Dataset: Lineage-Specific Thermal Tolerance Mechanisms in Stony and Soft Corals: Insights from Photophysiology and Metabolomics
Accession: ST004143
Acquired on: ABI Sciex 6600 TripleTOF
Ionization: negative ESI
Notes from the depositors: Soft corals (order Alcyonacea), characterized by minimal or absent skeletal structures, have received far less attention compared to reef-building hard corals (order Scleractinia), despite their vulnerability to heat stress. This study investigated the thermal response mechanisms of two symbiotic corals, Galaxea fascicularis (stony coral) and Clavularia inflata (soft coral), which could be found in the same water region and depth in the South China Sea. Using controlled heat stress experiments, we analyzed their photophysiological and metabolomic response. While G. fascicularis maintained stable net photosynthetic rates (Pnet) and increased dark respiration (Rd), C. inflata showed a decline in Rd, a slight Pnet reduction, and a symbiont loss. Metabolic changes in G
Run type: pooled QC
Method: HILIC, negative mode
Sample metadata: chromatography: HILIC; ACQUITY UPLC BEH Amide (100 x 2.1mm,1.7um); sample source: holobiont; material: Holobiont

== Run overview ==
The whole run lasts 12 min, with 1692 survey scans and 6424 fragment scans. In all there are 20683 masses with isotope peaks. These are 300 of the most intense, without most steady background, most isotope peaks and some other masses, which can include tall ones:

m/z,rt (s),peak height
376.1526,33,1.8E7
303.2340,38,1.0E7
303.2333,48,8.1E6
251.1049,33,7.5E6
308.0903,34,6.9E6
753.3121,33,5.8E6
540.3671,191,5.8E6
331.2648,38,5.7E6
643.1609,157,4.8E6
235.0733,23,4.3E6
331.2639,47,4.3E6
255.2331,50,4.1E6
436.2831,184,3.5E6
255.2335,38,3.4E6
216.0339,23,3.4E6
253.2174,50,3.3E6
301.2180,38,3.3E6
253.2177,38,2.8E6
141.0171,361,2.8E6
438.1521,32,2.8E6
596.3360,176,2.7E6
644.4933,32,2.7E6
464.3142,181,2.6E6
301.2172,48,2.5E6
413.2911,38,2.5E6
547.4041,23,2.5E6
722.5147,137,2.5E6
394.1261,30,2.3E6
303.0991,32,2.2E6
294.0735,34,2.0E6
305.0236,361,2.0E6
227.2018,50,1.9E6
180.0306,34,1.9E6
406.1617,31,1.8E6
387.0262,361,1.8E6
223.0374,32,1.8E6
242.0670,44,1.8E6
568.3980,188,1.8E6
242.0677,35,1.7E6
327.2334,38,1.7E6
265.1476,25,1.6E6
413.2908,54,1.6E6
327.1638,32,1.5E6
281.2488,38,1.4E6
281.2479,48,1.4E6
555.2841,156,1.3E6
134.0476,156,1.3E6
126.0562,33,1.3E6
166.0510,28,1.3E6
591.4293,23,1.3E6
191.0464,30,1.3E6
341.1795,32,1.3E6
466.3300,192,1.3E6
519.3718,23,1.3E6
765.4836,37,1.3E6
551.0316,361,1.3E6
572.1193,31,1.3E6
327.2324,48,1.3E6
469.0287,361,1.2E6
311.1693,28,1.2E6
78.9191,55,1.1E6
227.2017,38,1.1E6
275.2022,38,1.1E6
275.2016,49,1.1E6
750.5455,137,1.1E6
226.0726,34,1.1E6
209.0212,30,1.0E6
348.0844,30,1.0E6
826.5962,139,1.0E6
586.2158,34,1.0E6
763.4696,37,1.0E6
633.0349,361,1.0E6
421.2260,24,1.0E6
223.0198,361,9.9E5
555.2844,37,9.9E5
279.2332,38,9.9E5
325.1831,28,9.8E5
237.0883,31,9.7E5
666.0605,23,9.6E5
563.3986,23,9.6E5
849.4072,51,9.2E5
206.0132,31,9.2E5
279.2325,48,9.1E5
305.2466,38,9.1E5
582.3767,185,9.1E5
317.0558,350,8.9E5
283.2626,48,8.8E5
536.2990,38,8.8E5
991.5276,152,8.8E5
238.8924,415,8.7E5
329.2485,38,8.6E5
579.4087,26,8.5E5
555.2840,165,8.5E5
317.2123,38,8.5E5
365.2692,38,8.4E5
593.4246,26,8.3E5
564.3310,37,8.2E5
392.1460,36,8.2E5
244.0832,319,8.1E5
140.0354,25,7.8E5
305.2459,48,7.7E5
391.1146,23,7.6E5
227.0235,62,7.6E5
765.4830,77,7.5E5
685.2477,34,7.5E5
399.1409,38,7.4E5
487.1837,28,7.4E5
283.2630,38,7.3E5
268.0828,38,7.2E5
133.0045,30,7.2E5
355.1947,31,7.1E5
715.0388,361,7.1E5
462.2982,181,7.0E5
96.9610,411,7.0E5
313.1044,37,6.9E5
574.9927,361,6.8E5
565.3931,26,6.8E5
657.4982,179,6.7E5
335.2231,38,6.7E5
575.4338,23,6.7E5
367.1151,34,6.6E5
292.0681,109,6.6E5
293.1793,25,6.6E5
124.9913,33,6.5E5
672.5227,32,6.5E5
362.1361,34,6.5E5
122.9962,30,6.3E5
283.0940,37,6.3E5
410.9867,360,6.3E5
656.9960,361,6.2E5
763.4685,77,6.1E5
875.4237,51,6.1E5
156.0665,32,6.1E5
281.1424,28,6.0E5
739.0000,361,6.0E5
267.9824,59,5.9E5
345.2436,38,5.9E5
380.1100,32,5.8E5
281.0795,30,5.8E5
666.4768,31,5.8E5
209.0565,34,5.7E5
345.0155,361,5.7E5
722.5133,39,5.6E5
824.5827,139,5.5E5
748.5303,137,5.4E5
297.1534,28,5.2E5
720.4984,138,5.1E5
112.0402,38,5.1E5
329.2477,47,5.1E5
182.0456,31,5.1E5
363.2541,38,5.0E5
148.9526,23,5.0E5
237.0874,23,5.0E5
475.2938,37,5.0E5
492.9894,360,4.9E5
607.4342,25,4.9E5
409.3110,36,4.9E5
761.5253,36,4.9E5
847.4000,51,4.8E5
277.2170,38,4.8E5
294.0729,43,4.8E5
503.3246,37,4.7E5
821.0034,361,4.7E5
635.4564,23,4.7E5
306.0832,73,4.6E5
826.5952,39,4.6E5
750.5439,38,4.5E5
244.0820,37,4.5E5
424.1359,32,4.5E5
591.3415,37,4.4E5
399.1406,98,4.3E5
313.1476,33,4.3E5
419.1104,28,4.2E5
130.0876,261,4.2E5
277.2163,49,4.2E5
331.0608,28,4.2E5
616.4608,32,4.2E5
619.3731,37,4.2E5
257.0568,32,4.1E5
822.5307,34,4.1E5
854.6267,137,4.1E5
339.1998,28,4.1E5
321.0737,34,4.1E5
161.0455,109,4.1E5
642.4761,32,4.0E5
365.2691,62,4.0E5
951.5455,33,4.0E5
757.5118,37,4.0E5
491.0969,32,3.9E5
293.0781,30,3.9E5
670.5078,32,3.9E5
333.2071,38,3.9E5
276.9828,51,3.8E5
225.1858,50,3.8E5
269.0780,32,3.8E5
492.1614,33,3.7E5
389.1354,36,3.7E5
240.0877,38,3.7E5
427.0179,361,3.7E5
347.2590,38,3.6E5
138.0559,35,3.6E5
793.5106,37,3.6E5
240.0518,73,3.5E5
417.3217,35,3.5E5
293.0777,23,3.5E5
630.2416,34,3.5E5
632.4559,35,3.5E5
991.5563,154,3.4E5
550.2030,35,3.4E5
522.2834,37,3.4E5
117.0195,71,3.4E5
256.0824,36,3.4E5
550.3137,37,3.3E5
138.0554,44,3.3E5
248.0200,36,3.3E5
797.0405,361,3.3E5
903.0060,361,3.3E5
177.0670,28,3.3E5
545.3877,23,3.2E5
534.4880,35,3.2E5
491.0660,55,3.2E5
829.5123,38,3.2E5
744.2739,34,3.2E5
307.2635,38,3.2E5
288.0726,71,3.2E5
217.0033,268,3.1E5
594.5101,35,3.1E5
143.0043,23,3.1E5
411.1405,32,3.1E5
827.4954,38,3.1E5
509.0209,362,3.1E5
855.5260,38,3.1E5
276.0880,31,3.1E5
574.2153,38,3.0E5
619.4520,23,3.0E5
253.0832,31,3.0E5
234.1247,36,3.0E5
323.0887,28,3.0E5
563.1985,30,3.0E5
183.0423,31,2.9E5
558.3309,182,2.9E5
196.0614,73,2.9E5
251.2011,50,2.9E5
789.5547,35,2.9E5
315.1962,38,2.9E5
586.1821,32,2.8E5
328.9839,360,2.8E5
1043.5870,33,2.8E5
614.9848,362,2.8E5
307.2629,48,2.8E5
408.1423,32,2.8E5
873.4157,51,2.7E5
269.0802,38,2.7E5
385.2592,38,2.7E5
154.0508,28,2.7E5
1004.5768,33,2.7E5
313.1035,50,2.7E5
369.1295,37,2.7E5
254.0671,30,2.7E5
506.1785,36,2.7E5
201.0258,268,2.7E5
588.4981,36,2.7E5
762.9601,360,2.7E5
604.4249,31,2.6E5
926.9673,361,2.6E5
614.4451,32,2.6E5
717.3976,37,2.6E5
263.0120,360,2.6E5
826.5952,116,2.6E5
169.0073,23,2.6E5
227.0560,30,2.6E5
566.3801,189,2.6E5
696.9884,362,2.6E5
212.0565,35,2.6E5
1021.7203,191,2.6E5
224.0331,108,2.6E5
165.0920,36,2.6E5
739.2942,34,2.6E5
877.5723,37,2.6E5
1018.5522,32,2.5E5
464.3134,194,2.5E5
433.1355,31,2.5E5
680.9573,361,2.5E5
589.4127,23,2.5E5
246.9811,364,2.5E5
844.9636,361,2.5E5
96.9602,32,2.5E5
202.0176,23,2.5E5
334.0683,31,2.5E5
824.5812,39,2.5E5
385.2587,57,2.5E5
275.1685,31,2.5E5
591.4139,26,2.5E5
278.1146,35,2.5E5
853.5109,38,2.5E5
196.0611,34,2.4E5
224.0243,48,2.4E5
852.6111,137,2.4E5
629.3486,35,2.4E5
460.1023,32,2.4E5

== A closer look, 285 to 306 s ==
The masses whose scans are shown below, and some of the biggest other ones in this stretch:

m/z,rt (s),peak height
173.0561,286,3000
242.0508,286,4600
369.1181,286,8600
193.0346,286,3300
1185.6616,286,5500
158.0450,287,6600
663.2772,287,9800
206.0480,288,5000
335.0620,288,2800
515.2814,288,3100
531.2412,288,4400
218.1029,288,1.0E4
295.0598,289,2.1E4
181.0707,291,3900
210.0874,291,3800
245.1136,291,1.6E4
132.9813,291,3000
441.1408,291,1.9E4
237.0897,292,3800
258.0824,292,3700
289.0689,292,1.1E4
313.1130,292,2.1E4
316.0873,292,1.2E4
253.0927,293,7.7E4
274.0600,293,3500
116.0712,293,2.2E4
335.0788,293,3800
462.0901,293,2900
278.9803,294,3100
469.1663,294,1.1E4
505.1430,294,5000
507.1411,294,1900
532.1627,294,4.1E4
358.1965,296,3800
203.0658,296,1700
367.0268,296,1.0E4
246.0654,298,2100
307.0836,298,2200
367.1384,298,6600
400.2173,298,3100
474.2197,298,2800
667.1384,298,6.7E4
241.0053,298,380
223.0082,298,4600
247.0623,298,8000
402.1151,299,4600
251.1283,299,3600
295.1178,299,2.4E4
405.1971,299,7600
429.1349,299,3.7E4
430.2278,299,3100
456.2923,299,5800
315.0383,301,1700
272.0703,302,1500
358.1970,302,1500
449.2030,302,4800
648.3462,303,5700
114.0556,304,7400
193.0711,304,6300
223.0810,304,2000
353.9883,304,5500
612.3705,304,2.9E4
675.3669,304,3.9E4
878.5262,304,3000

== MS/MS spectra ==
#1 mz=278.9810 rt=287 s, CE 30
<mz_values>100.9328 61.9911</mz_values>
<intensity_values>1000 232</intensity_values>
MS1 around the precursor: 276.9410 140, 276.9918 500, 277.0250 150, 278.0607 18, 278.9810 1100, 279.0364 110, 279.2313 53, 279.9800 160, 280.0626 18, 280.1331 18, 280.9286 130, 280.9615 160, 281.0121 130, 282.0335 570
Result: Reads as inorganic or metal-containing ion. A better scan would help confirm this.

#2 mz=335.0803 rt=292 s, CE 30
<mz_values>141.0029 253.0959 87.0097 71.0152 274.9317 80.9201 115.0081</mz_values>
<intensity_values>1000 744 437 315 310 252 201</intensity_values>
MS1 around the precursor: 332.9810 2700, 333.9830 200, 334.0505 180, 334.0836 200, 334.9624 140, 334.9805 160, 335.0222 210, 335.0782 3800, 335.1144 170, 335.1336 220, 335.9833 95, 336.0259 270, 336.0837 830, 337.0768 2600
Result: Fragments with one fitting formula: 87.0097 C3H3O3-, 71.0152 C3H3O2-.

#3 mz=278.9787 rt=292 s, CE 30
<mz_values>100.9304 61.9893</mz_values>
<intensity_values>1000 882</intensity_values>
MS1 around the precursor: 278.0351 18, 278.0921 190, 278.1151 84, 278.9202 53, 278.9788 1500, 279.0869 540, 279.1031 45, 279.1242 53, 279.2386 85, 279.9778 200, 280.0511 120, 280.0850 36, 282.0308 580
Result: Reads as inorganic or metal-containing ion. A better scan would help confirm this.

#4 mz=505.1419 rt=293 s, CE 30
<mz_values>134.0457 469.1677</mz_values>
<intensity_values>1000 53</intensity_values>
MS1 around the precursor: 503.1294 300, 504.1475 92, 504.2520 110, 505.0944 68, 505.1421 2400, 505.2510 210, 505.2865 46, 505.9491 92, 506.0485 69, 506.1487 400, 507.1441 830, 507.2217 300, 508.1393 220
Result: Tentative composition C21H23FN6O6P-.

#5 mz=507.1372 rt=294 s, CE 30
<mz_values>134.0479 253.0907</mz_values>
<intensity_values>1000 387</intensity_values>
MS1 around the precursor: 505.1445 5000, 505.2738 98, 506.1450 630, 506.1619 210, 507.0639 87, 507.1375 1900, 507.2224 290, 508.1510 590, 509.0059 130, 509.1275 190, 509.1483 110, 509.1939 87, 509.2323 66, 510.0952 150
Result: Tentatively Rovafovir etalafenamide, CCOC(=O)C(C)NP(=O)(COC1C=C(F)C(n2cnc3c(N)ncnc32)O1)Oc1ccccc1 (C21H24FN6O6P, [M-H]-). The selected precursor is its M+2 isotope peak.

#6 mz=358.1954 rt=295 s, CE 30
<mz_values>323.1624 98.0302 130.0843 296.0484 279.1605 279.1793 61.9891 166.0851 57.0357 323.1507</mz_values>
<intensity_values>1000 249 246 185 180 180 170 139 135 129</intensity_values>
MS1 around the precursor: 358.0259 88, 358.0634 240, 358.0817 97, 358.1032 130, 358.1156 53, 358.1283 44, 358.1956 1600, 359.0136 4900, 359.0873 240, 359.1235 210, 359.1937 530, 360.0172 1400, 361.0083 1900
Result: Ion formula C16H28N3O6-; adduct and structure open. Likely class: Polypeptides. A better scan would help confirm this.
Assigned peaks: 57.0357 C3H5O-; 323.1624 C16H23N2O5- loss of H2O + NH3

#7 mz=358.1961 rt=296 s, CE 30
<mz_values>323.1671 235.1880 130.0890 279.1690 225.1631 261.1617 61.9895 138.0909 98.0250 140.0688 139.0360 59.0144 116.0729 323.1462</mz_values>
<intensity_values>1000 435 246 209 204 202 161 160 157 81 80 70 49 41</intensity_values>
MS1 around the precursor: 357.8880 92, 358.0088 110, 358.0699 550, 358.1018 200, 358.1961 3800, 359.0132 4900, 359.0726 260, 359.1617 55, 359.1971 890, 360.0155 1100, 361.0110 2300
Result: Ion formula C16H28N3O6-; adduct and structure open. A better scan would help confirm this.

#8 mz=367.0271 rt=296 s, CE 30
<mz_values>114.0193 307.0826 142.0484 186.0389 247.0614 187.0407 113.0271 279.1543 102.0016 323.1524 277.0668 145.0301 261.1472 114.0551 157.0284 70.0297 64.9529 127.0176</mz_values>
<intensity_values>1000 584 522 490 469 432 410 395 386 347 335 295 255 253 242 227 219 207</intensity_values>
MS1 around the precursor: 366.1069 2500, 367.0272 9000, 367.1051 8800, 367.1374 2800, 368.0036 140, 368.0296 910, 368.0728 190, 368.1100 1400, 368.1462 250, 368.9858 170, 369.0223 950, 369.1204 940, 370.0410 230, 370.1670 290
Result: Fragments with one fitting formula: 114.0193 C4H4NO3-, 70.0297 C3H4NO-. The spectrum may be mixed.

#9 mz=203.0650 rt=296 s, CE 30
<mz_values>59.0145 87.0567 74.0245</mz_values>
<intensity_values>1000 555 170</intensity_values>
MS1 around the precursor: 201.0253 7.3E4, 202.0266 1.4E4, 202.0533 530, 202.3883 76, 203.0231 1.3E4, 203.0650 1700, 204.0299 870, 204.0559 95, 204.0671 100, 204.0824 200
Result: C7H11N2O5-; most likely C7H12N2O5 as [M-H]-. No structure assigned. The spectrum may be mixed.
Assigned peaks: 59.0145 C2H3O2-; 74.0245 C2H4NO2-; 87.0567 C3H7N2O-

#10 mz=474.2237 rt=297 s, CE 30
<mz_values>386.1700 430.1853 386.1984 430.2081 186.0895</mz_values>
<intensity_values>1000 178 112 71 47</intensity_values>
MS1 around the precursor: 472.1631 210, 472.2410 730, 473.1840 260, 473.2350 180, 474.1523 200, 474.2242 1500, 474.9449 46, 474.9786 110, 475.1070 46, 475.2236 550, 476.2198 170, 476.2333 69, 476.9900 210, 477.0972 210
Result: Tentative formulas, best first: C24H32N3O7-, score 0.14.

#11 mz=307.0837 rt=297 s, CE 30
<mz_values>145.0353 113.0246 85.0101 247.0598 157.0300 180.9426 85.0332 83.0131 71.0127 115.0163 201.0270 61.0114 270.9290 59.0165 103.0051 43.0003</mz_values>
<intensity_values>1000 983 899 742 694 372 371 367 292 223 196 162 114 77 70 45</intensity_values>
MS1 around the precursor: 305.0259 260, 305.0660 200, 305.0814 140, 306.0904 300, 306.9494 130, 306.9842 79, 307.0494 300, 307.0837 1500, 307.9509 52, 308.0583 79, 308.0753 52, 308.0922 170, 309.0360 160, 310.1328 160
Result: Mass differences fit C2H4O2 to 247.0598. Fragments with one fitting formula: 113.0246 C5H5O3-, 71.0127 C3H3O2-. Often a marker: 113.0246 (hexuronic acid or hexose fragment); isomers are possible.

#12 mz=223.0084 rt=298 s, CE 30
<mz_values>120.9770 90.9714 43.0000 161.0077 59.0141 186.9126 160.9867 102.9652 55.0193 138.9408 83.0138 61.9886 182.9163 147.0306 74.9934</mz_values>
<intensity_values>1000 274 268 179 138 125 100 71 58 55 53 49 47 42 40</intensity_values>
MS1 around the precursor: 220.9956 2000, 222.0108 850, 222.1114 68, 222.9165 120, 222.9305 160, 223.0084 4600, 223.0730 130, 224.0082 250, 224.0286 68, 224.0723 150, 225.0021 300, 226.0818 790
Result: Fragments with one fitting formula: 83.0138 C4H3O2-, 59.0141 C2H3O2-, 55.0193 C3H3O-.

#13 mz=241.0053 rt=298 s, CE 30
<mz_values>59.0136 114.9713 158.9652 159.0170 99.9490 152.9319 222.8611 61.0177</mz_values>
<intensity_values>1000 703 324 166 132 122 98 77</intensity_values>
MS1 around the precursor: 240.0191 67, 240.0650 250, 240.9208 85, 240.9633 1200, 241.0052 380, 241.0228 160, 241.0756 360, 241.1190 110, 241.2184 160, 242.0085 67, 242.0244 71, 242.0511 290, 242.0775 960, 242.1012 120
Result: Tentative formulas, best first: C6H8Cl2FN4O-, score 1.00. Top candidate: [M-H]- of C6H9Cl2FN4O. The spectrum may be mixed.

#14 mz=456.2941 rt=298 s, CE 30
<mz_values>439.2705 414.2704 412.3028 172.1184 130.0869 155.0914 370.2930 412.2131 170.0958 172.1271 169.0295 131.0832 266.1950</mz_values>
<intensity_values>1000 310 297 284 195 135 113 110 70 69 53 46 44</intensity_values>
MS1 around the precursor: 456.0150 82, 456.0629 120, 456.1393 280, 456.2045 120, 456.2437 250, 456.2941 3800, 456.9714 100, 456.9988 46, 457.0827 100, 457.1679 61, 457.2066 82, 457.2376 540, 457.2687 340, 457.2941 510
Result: Mass differences fit CO2 to 412.3028, C3H2O3 to 370.2930.

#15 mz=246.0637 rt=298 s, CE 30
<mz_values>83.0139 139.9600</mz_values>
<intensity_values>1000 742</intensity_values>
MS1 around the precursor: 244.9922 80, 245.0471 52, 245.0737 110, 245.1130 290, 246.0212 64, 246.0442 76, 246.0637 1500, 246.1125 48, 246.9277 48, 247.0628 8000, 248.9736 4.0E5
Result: Tentative composition C9H13ClN3O3-. This ion alone may not settle the call.
Assigned peaks: 83.0139 C4H3O2-

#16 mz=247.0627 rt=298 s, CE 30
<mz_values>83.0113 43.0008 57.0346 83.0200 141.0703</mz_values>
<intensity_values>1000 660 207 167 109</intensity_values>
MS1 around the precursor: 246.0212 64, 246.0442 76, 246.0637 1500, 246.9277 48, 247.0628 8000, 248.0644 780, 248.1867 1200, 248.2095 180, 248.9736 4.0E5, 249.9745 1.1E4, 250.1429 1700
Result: Tentative composition C13H11O5-. This ion alone may not settle the call. Some main peaks are unassigned, so the spectrum may be mixed.

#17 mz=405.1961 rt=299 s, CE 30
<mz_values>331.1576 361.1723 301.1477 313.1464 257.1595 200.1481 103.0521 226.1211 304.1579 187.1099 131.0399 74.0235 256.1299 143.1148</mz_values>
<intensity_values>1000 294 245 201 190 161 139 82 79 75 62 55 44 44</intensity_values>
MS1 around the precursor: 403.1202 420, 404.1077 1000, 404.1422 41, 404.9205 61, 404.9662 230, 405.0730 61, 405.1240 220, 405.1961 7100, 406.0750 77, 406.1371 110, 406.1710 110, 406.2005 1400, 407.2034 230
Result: Fragments with one fitting formula: 74.0235 C2H4NO2-. Tentative formulas, best first: C20H29N4O3S-, score 0.10.

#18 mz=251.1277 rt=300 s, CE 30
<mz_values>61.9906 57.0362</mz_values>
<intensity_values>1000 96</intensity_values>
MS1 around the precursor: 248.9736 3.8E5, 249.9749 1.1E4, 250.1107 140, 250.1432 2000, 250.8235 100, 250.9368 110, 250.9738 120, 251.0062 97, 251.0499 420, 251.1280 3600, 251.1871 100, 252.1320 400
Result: Tentative composition C14H19O4-. May be an in-source fragment. Some main peaks are unassigned, so the spectrum may be mixed.

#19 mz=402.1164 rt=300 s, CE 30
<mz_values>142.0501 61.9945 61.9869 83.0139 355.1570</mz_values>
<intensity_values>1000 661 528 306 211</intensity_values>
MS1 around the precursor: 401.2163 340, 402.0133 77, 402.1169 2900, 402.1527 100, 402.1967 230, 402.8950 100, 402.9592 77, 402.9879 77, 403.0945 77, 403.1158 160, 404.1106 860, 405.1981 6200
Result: Fragments with one fitting formula: 83.0139 C4H3O2-. Tentative formulas, best first: C16H24N3O5S2-, score 0.16.

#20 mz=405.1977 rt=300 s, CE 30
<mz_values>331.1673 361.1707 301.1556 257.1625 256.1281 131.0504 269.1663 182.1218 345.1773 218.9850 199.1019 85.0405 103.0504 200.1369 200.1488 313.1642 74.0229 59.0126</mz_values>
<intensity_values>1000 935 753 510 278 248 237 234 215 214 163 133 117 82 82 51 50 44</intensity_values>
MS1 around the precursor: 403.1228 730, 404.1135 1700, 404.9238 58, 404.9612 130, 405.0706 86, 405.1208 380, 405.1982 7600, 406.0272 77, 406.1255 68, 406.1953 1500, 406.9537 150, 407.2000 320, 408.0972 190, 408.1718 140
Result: Tentative composition C16H29N4O8-. This ion alone may not settle the call.

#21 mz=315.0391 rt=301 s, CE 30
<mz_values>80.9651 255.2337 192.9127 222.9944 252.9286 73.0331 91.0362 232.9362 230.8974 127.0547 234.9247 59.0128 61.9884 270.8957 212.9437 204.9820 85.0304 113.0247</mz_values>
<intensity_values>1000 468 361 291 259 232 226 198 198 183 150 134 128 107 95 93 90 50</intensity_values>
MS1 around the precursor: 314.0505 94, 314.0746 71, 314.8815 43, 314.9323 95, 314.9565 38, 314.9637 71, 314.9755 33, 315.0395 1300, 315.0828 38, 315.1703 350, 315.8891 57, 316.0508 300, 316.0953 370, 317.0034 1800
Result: Fragments with one fitting formula: 113.0247 C5H5O3-, 85.0304 C4H5O2-, 59.0128 C2H3O2-.

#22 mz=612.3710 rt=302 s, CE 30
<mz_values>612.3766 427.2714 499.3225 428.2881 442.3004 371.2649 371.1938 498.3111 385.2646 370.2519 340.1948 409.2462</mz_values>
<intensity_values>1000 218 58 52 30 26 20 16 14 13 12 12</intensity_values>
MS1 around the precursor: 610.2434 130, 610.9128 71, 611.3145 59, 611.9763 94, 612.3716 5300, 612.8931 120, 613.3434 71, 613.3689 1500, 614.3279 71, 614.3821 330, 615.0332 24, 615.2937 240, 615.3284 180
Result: Tentative formulas, best first: C32H55NO8P-, score 0.18.

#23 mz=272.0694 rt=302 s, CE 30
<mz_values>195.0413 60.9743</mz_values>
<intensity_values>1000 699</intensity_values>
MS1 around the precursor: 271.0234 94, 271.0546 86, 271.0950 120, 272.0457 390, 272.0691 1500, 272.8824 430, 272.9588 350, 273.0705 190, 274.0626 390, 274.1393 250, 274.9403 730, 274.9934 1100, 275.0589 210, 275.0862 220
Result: C10H14N3O4S-; most likely C10H15N3O4S as [M-H]-. No structure assigned. A better scan would help confirm this.
Assigned peaks: 60.9743 CHOS-; 195.0413 C8H7N2O4- loss of C2H7NS

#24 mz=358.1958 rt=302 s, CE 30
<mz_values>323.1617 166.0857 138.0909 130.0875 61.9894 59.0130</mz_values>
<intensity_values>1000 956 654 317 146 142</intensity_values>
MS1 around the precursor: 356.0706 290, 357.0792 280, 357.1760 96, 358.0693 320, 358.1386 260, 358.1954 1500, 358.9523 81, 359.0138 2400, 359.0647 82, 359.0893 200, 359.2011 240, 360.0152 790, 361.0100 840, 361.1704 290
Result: Ion formula C16H28N3O6-; adduct and structure open. A better scan would help confirm this.
Assigned peaks: 59.0130 C2H3O2-; 130.0875 C6H12NO2-; 138.0909 C8H12NO-; 166.0857 C9H12NO2-; 323.1617 C16H23N2O5- loss of H2O + NH3

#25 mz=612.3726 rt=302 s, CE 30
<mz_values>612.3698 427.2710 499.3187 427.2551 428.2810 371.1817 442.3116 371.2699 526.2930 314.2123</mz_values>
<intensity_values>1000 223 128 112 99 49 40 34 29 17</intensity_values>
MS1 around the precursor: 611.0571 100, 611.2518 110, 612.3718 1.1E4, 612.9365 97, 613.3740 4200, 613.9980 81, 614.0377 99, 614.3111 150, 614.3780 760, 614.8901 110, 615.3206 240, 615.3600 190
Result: Tentative formulas, best first: C32H55NO8P-, score 0.18.

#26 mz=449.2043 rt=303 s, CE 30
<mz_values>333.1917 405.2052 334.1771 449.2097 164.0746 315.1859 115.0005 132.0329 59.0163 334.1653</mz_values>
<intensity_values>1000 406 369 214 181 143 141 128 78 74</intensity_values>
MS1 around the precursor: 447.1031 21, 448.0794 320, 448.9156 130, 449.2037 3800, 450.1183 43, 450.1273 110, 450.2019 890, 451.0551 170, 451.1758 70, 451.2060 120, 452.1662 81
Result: C21H29N4O7-; most likely C21H30N4O7 as [M-H]-. No structure assigned.

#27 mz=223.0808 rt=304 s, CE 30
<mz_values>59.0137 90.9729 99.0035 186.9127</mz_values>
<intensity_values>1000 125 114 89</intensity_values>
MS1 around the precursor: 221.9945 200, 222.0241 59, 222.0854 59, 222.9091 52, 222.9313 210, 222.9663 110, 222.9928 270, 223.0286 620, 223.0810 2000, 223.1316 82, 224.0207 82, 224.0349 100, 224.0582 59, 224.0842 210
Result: Ion formula C8H15O7-; adduct and structure open.
Assigned peaks: 59.0137 C2H3O2-

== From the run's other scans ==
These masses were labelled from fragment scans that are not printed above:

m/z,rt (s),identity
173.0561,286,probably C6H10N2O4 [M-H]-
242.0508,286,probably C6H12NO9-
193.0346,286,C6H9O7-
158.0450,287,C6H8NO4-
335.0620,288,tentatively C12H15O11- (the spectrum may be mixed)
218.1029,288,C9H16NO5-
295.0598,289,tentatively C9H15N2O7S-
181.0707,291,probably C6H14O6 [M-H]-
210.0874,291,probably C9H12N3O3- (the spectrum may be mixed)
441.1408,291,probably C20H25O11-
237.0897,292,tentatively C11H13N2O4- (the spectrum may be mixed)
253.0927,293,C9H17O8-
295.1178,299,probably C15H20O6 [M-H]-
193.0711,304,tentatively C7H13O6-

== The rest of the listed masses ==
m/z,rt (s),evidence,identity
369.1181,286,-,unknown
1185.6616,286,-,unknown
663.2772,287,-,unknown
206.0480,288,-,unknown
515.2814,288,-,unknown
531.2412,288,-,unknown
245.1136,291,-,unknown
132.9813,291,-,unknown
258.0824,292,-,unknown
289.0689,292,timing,probably [M+Cl]- of the molecule that gives 253.0927 (C9H18O8)
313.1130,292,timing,probably [M+CH3COO]- of the molecule that gives 253.0927 (C9H18O8)
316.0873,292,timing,probably [M+NO3]- of the molecule that gives 253.0927 (C9H18O8)
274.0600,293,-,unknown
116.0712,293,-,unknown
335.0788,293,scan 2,unknown
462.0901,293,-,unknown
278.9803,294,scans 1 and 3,probably an inorganic or metal-containing ion
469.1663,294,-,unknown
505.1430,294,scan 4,tentatively C21H23FN6O6P-
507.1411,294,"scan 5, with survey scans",probably an isotope peak of 505.1430
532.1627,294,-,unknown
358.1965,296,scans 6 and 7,probably C16H28N3O6-
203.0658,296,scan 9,probably C7H12N2O5 [M-H]- (the spectrum may be mixed)
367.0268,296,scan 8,unknown
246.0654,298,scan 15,tentatively C9H13ClN3O3-
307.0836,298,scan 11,unknown
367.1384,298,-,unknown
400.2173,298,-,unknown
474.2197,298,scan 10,unknown
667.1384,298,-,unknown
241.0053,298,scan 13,unknown
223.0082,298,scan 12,unknown
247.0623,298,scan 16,tentatively C13H11O5- (the spectrum may be mixed)
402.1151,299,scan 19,unknown
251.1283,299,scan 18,tentatively C14H19O4- (the spectrum may be mixed)
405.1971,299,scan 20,tentatively C16H29N4O8-
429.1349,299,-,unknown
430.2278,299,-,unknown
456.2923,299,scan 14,unknown
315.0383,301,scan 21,unknown
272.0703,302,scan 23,probably C10H15N3O4S [M-H]-
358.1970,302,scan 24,probably C16H28N3O6-
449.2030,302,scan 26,probably C21H30N4O7 [M-H]-
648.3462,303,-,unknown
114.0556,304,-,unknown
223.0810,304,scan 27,C8H15O7-
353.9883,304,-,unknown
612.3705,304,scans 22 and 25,unknown
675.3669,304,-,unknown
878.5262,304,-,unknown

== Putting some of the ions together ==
- At 293 s, 4 masses probably come from one molecule, C9H18O8: 253.0927 [M-H]-, 313.1130 [M+CH3COO]-, 289.0689 [M+Cl]- and 316.0873 [M+NO3]-.